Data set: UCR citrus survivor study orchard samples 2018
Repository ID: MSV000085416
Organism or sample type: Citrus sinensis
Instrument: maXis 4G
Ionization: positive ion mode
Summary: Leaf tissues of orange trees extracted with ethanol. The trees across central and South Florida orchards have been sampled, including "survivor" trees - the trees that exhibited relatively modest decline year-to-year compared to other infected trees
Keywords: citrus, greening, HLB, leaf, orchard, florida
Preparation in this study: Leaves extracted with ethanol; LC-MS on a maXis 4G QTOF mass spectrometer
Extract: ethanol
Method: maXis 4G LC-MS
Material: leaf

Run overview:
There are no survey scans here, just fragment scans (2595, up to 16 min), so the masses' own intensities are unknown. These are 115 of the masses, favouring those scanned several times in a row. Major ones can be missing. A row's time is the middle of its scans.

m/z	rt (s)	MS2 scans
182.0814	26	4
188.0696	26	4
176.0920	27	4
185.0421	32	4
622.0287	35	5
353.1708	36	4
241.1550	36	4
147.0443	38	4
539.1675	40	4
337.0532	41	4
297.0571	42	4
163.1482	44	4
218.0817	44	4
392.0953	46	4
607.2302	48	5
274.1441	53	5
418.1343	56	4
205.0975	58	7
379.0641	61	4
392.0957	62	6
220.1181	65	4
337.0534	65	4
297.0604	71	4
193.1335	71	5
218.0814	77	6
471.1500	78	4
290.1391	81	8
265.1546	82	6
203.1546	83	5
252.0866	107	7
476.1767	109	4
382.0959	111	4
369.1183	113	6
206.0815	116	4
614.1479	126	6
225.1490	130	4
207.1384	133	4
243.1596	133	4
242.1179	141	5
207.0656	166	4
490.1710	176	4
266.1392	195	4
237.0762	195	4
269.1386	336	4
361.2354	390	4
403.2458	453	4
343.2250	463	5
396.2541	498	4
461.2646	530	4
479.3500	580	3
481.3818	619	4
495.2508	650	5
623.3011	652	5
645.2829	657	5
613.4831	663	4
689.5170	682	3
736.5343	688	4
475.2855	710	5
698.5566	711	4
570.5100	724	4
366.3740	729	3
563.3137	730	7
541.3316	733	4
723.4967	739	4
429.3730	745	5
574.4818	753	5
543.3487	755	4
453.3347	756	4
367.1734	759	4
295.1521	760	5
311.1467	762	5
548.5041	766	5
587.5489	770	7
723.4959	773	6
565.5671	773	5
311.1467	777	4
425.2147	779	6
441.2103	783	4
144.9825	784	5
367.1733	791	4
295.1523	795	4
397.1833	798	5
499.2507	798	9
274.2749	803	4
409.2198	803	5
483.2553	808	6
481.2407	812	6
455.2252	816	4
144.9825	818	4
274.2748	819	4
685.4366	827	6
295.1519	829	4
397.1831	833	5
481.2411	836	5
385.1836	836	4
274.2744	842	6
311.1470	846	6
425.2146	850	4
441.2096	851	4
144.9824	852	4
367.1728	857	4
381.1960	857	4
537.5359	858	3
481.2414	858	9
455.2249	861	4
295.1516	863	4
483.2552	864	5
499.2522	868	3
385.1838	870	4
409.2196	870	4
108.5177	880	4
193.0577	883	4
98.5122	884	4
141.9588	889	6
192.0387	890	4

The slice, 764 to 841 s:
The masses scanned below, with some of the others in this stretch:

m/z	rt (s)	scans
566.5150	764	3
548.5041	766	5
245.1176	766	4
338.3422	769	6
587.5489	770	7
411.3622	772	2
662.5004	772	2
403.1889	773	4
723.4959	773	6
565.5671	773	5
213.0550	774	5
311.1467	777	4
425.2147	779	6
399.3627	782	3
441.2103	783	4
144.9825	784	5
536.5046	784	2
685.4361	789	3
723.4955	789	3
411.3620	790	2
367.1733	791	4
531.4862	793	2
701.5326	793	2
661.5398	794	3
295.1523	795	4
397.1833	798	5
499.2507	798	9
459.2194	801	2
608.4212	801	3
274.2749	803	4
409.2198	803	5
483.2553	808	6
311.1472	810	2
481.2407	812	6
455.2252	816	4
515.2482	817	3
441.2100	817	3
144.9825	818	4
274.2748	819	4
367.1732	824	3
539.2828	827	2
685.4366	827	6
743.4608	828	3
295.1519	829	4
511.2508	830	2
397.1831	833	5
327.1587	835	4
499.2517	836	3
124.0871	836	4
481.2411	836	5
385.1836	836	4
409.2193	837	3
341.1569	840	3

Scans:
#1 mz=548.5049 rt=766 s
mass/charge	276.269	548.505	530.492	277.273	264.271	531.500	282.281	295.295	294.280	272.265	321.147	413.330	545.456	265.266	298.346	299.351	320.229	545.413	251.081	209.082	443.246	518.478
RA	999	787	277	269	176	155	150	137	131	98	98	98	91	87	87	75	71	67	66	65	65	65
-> Likely the lipid Cer 35:3;O2 (C35H65NO3, [M+H]+).
Peak formulas, by exact mass: 276.269 C19H34N+; 282.281 C18H36NO+; 294.280 C19H36NO+; 298.346 C20H44N+; 530.492 C35H64NO2+; 531.500 C35H65NO2+•; 548.505 C35H66NO3+ precursor

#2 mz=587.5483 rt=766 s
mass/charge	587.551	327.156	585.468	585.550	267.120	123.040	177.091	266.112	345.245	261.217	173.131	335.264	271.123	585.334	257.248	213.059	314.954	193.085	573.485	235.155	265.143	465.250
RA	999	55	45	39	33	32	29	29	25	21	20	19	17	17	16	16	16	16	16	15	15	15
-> Best ion formula, uncertain: C36H72N2NaO2+. Another ion of the same compound would help confirm this.

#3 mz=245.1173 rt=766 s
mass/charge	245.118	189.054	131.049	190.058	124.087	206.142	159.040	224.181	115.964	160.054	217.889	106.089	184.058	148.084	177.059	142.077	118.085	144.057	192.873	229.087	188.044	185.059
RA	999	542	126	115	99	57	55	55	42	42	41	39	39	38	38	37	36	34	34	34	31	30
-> Tentatively Osthole, COc1ccc2ccc(=O)oc2c1CC=C(C)C (C15H16O3, [M+H]+).
Peak formulas, by exact mass: 131.049 C9H7O+; 185.059 C12H9O2+; 189.054 C11H9O3+; 245.118 C15H17O3+ precursor
Ranked candidates for C15H16O3 [M+H]+: Osthole, COc1ccc2ccc(=O)oc2c1CC=C(C)C, p=0.57; other, p=0.43

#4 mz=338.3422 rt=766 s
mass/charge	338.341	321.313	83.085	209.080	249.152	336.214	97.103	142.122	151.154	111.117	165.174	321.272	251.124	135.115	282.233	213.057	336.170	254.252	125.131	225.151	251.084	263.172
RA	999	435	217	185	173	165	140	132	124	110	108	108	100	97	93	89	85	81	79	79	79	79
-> Best ion formula, uncertain: C22H44NO+.

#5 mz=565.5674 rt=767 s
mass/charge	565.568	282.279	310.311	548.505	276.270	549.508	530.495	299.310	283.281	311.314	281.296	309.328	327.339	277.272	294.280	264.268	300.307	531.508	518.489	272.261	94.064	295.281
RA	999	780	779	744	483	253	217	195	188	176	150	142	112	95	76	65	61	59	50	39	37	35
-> [M+H]+ of C36H72N2O2; a weak lead is N-[2-(hexadecanoylamino)ethyl]octadecanamide, CCCCCCCCCCCCCCCCCC(=O)NCCNC(=O)CCCCCCCCCCCCCCC or something close to it.

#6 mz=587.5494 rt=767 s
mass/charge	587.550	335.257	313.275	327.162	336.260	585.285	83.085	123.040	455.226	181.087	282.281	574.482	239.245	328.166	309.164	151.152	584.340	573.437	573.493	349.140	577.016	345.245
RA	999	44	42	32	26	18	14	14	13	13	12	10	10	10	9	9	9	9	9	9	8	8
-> Elutes with scan 5, and together they fit one molecule, C36H72N2O2, as [M+H]+ there and [M+Na]+ here. The ion is then C36H72N2NaO2+.

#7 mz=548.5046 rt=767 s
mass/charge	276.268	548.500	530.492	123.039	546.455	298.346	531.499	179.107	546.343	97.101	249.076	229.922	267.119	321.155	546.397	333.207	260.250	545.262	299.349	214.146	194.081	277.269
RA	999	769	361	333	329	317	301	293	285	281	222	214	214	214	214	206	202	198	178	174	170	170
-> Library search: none. Formula: undetermined. Fragments with one fitting formula: 97.101 C7H13+.

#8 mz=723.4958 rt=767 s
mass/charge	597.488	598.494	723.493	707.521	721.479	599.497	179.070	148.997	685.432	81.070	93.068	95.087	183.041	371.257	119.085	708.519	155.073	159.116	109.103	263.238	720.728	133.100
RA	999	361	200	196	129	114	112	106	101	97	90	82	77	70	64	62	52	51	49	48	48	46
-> Likely formula C41H71O8P ([M+H]+, ion C41H72O8P+). Likely class: Glycerophospholipids.
Peak formulas, by exact mass: 81.070 C6H9+; 119.085 C9H11+; 133.100 C10H13+; 159.116 C12H15+; 179.070 C10H11O3+; 263.238 C18H31O+; 723.493 C41H72O8P+ precursor
Ranked candidates for C41H71O8P [M+H]+: CCC=CCC=CCC=CCC=CCCCCCCCCC(=O)OC(COC(=O)CCCCCCCC=CCCCC)COP(=O)(O)OCC, p=0.09; CCC=CCC=CCC=CCCCCCCCCCC(=O)OC(COC(=O)CCCCCCCC=CCC=CCCC)COP(=O)(O)OCC, p=0.09; CCC=CCC=CCC=CCCCCCC(=O)OC(COC(=O)CCCCCCCCCC=CCC=CCCCCC)COP(=O)(O)OCC, p=0.08; CCC=CCC=CCC=CCCCCCCCC(=O)OC(COC(=O)CCCCCCCC=CCC=CCCCCC)COP(=O)(O)OCC, p=0.07; CCC=CCC=CCC=CCC=CCCCCCCC(=O)OC(COC(=O)CCCCCCCC=CCCCCCC)COP(=O)(O)OCC, p=0.06; other, p=0.61

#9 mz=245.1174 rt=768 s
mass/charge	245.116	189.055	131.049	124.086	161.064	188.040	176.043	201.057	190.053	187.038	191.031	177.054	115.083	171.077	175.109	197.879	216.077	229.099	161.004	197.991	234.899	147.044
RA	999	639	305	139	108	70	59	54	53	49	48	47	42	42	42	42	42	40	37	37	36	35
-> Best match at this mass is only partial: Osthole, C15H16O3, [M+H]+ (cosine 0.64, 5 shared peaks). Ranked ion formulas (unconfirmed): C15H17O3+, score 0.33. Precursor loses C4H8 to 189.055.

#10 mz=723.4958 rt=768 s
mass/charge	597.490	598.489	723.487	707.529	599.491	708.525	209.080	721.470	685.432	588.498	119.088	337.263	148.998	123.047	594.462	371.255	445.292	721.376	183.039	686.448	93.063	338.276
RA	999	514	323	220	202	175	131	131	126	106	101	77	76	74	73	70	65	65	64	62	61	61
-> Likely formula C41H71O8P ([M+H]+, ion C41H72O8P+). Likely class: Glycerophospholipids.
Peak formulas, by exact mass: 371.255 C17H40O6P+; 445.292 C20H46O8P+; 597.490 C39H65O4+
Ranked candidates for C41H71O8P [M+H]+: CCC=CCC=CCC=CCCCCCCCCCC(=O)OC(COC(=O)CCCCCCCC=CCC=CCCC)COP(=O)(O)OCC, p=0.10; CCC=CCC=CCC=CCC=CCCCCCCCCC(=O)OC(COC(=O)CCCCCCCC=CCCCC)COP(=O)(O)OCC, p=0.08; CCC=CCC=CCC=CCCCCCC(=O)OC(COC(=O)CCCCCCCCCC=CCC=CCCCCC)COP(=O)(O)OCC, p=0.08; CCC=CCC=CCC=CCCCCCCCC(=O)OC(COC(=O)CCCCCCCC=CCC=CCCCCC)COP(=O)(O)OCC, p=0.07; CCC=CCC=CCC=CCC=CCCCCC(=O)OC(COC(=O)CCCCCCCC=CCCCCCCCC)COP(=O)(O)OCC, p=0.07; other, p=0.60

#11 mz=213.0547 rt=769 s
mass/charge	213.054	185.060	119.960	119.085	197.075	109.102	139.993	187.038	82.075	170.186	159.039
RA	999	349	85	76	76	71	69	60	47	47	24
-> Best ion formula, uncertain: C13H9O3+.

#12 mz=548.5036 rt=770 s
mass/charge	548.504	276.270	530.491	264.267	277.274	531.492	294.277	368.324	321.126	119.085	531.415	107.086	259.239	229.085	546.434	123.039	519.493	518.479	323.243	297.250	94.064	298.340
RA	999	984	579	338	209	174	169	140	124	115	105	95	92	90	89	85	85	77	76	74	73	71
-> The ion is C35H66NO3+.

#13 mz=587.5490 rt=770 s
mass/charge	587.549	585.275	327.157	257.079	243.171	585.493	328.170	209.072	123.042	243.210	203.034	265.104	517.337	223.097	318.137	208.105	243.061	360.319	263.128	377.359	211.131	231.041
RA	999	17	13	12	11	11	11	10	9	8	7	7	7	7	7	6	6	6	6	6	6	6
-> Elutes with scan 5, and together they fit one molecule, C36H72N2O2, as [M+H]+ there and [M+Na]+ here. That would make the ion C36H72N2NaO2+.

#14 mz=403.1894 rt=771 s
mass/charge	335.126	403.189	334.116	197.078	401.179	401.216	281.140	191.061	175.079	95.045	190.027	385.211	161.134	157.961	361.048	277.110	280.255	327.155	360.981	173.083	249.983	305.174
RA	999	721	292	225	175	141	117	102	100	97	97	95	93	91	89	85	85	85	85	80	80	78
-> Best ion formula, uncertain: C24H28NaO4+. This scan alone may not settle the call.

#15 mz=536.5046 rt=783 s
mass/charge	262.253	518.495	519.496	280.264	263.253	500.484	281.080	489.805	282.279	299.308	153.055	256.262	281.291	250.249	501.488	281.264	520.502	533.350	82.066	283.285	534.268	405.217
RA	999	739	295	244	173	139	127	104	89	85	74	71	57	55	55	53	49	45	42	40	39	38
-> Likely formula C34H65NO3 ([M+H]+, ion C34H66NO3+).
Peak formulas, by exact mass: 82.066 C5H8N+; 153.055 C8H9O3+; 262.253 C18H32N+; 280.264 C18H34NO+; 282.279 C18H36NO+; 500.484 C34H62NO+; 518.495 C34H64NO2+

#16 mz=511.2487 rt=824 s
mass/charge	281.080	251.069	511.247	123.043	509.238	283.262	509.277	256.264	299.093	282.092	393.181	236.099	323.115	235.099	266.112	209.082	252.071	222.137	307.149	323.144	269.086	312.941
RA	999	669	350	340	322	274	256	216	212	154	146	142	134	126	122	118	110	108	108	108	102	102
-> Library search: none. Formula: undetermined.

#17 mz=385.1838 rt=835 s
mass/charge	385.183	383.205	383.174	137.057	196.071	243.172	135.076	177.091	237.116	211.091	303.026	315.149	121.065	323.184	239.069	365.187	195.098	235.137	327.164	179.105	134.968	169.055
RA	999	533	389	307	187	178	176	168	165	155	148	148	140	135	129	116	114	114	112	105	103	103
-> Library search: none. Formula: undetermined. Fragments with one fitting formula: 121.065 C8H9O+.

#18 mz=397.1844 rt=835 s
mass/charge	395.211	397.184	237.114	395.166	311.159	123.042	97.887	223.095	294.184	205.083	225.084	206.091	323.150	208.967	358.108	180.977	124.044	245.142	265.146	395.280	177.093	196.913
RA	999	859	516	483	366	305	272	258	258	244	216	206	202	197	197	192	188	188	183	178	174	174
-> Best ion formula, uncertain: C18H30NaO8+. This scan alone may not settle the call.

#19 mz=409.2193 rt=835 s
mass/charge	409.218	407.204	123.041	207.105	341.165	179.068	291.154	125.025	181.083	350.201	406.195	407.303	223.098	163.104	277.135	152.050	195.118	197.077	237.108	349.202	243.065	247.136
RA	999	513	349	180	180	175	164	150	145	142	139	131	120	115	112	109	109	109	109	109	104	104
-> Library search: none. Formula: undetermined. Fragments with one fitting formula: 152.050 C11H6N+.

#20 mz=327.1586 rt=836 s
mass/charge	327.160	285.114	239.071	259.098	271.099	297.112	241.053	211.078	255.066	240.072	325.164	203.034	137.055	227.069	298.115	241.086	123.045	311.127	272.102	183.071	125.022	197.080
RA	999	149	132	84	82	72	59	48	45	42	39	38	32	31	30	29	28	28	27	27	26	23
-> The ion is C20H23O4+. This scan alone may not settle the call.

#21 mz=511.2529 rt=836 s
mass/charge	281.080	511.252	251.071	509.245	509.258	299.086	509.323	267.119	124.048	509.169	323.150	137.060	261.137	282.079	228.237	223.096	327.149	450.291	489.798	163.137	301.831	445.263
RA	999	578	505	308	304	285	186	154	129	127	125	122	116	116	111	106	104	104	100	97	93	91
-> Best ion formula, uncertain: C22H35N6O8+. This spectrum alone may not be enough to confirm it.
Peak formulas, by exact mass: 137.060 C8H9O2+; 223.096 C12H15O4+; 251.071 C16H11O3+; 261.137 C15H19NO3+•; 267.119 C9H19N2O7+; 281.080 C15H11N3O3+•; 299.086 C10H13N5O6+•; 323.150 C17H23O6+; 511.252 C22H35N6O8+ precursor
Ranked candidates for C22H34N6O8 [M+H]+: CC(NC(=O)C1CCCN1C(=O)CNC(=O)C1CC(O)CN1C(=O)C1CCCN1C(=O)CN)C(=O)O, p=0.45; other, p=0.55

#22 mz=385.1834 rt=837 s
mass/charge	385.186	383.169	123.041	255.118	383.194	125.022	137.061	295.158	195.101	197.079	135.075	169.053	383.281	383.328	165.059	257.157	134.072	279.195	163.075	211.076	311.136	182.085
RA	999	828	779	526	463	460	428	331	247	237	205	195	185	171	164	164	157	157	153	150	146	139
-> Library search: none. Formula: undetermined. Fragments with one fitting formula: 134.072 C7H8N3+.

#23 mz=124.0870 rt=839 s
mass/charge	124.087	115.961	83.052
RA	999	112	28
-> Best ion formula, uncertain: C6H10N3+. This scan alone may not settle the call.

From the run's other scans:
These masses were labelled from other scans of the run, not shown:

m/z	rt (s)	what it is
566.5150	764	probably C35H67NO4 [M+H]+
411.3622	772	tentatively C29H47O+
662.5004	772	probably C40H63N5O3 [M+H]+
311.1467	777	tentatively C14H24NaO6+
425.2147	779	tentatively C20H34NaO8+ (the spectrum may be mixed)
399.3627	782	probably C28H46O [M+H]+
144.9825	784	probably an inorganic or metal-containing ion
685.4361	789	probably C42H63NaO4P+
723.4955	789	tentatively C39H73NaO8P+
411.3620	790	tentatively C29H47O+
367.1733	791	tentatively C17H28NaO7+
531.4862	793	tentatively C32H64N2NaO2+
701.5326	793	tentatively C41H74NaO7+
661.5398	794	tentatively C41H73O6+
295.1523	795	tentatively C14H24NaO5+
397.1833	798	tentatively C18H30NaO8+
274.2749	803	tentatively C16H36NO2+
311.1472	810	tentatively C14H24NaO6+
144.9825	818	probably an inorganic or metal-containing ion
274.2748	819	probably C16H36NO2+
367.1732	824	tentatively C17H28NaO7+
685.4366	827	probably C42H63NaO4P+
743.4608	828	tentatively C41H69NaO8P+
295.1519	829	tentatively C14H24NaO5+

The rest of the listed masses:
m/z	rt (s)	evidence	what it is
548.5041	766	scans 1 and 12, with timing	likely Cer 35:3;O2, C35H65NO3 [M+H]+, though it may just be [M+H-H2O]+ of the molecule that gives 566.5150 (C35H67NO4)
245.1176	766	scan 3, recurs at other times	tentatively Osthole, C15H16O3 [M+H]+ (perhaps background, or a peak's tail)
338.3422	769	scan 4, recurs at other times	tentatively C22H44NO+ (perhaps background, or a peak's tail)
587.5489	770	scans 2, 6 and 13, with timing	probably [M+Na]+ of the molecule that gives 565.5671 (tentatively N-[2-(hexadecanoylamino)ethyl]octadecanamide or an isomer), usually a lab contaminant
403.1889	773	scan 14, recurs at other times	tentatively C24H28NaO4+ (perhaps background, or a peak's tail)
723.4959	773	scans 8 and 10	probably C41H71O8P [M+H]+
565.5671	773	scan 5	tentatively N-[2-(hexadecanoylamino)ethyl]octadecanamide or an isomer, C36H72N2O2 [M+H]+, usually a lab contaminant
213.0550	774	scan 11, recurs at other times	tentatively C13H9O3+ (perhaps background, or a peak's tail)
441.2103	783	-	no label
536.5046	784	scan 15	probably C34H65NO3 [M+H]+
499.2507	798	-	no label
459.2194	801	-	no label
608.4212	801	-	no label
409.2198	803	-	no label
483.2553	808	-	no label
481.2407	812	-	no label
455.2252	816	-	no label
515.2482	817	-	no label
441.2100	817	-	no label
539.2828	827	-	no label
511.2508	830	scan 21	tentatively C22H35N6O8+
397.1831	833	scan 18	tentatively C18H30NaO8+
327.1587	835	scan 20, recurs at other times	probably C20H23O4+ (perhaps background, or a peak's tail)
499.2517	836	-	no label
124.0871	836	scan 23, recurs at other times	tentatively C6H10N3+ (perhaps background, or a peak's tail)
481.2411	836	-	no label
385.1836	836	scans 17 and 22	no label
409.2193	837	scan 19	no label
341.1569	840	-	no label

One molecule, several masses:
- At 773 s, 2 masses probably come from one molecule, tentatively N-[2-(hexadecanoylamino)ethyl]octadecanamide or an isomer (C36H72N2O2), usually a lab contaminant: 565.5671 [M+H]+ and 587.5489 [M+Na]+.